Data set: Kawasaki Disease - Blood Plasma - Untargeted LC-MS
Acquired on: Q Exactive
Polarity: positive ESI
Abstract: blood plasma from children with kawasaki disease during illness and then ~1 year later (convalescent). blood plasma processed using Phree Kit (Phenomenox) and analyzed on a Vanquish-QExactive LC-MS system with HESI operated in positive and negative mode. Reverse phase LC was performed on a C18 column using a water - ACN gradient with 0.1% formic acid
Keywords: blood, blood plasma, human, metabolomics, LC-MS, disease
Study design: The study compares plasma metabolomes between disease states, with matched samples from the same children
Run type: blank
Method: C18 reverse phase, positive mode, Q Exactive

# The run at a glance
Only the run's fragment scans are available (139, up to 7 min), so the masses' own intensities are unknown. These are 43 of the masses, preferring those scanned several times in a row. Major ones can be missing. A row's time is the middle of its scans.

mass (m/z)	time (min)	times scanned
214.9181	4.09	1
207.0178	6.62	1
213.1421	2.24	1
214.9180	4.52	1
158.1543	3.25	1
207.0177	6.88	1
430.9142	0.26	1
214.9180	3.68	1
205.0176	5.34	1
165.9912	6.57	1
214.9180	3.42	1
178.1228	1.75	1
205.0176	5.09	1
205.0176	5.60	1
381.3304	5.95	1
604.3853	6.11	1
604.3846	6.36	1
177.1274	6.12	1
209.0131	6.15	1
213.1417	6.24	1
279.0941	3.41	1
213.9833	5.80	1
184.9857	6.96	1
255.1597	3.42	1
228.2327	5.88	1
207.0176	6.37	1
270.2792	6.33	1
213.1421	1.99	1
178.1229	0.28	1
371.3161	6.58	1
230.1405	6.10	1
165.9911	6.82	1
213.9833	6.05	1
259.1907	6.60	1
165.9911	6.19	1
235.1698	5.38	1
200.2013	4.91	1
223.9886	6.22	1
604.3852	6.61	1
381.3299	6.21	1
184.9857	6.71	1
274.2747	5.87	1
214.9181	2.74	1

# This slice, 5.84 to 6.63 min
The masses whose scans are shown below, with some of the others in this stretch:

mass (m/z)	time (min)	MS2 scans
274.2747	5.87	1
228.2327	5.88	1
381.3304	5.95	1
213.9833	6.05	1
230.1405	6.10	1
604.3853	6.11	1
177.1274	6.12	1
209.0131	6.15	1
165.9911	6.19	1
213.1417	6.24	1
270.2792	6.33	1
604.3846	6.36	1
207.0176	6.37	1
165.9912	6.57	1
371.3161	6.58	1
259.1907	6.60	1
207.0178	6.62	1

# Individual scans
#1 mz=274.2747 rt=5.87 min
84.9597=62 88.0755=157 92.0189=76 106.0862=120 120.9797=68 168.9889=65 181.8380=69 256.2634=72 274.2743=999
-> Tentatively Lauryldiethanolamine, CCCCCCCCCCCCN(CCO)CCO or a related isomer (C16H35NO2, [M+H]+). (p = 0.56).
Fragment ions:
274.2743 = precursor
256.2634 = C16H34NO+
106.0862 = C4H12NO2+
88.0755 = C4H10NO+

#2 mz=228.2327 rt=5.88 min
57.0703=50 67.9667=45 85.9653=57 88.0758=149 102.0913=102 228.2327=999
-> Tentatively Tetradecanamide, CCCCCCCCCCCCCC(N)=O or a related isomer (C14H29NO, [M+H]+). (p = 0.63).
Fragment ions:
228.2327 = precursor
102.0913 = C5H12NO+
88.0758 = C4H10NO+
57.0703 = C4H9+

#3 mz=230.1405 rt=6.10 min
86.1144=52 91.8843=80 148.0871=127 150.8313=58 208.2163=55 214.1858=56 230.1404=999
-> The ion is C12H16N5+. This scan alone may not settle the call.

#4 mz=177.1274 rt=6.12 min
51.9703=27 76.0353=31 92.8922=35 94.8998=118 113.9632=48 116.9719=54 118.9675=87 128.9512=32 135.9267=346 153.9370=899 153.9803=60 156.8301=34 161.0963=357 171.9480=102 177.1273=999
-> The ion is C12H17O+. May be an in-source fragment. Much of the strong signal is not assigned to this ion.

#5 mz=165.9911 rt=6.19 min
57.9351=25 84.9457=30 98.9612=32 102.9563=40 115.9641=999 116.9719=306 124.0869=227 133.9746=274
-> Reads as inorganic or metal-containing ion. (p = 0.80)

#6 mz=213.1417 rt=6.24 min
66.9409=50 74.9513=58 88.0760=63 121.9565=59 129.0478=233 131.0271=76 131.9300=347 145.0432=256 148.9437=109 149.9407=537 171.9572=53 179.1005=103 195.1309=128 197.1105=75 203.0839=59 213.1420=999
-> Precursor loses H2O to 195.1309. No formula scored well. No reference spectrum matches.

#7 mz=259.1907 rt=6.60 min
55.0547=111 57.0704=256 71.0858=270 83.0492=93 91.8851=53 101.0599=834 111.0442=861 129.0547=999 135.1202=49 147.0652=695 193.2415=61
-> [M+H]+ of C14H26O4; probably Mono(2-ethylhexyl) adipate, CCCCC(CC)COC(=O)CCCCC(=O)O or a near isomer. (p = 0.83). Class: Fatty Acyls.
Fragment ions:
147.0652 = C6H11O4+
129.0547 = C6H9O3+
111.0442 = C6H7O2+
101.0599 = C5H9O2+
83.0492 = C5H7O+
71.0858 = C5H11+
57.0704 = C4H9+
55.0547 = C4H7+
Chance of each structure for C14H26O4 [M+H]+:
Mono(2-ethylhexyl) adipate, CCCCC(CC)COC(=O)CCCCC(=O)O: 0.40
Diisobutyl adipate, CC(C)COC(=O)CCCCC(=O)OCC(C)C: 0.04
other: 0.56

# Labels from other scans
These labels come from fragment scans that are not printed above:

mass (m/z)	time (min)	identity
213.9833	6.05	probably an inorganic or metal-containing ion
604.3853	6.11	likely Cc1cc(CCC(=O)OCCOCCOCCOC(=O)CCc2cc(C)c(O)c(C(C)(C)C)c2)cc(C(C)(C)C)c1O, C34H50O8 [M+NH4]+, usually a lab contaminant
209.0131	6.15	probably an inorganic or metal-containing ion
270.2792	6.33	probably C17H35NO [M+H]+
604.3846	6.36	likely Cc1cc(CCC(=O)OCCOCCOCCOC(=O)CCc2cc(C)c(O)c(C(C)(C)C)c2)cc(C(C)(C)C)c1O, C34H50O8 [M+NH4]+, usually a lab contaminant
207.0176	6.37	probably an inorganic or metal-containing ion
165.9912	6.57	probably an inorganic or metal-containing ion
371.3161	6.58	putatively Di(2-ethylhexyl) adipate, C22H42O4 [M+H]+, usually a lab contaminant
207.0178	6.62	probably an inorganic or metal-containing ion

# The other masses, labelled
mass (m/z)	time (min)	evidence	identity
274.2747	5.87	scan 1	tentatively Lauryldiethanolamine or an isomer, C16H35NO2 [M+H]+, usually a lab contaminant
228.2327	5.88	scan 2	tentatively Tetradecanamide or an isomer, C14H29NO [M+H]+, usually a lab contaminant
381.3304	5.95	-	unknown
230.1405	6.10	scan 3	probably C12H16N5+
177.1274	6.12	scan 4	probably C12H17O+ (the spectrum may be mixed)
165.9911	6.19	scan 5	probably an inorganic or metal-containing ion
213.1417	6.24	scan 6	unknown
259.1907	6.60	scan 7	likely Mono(2-ethylhexyl) adipate or an isomer, C14H26O4 [M+H]+, usually a lab contaminant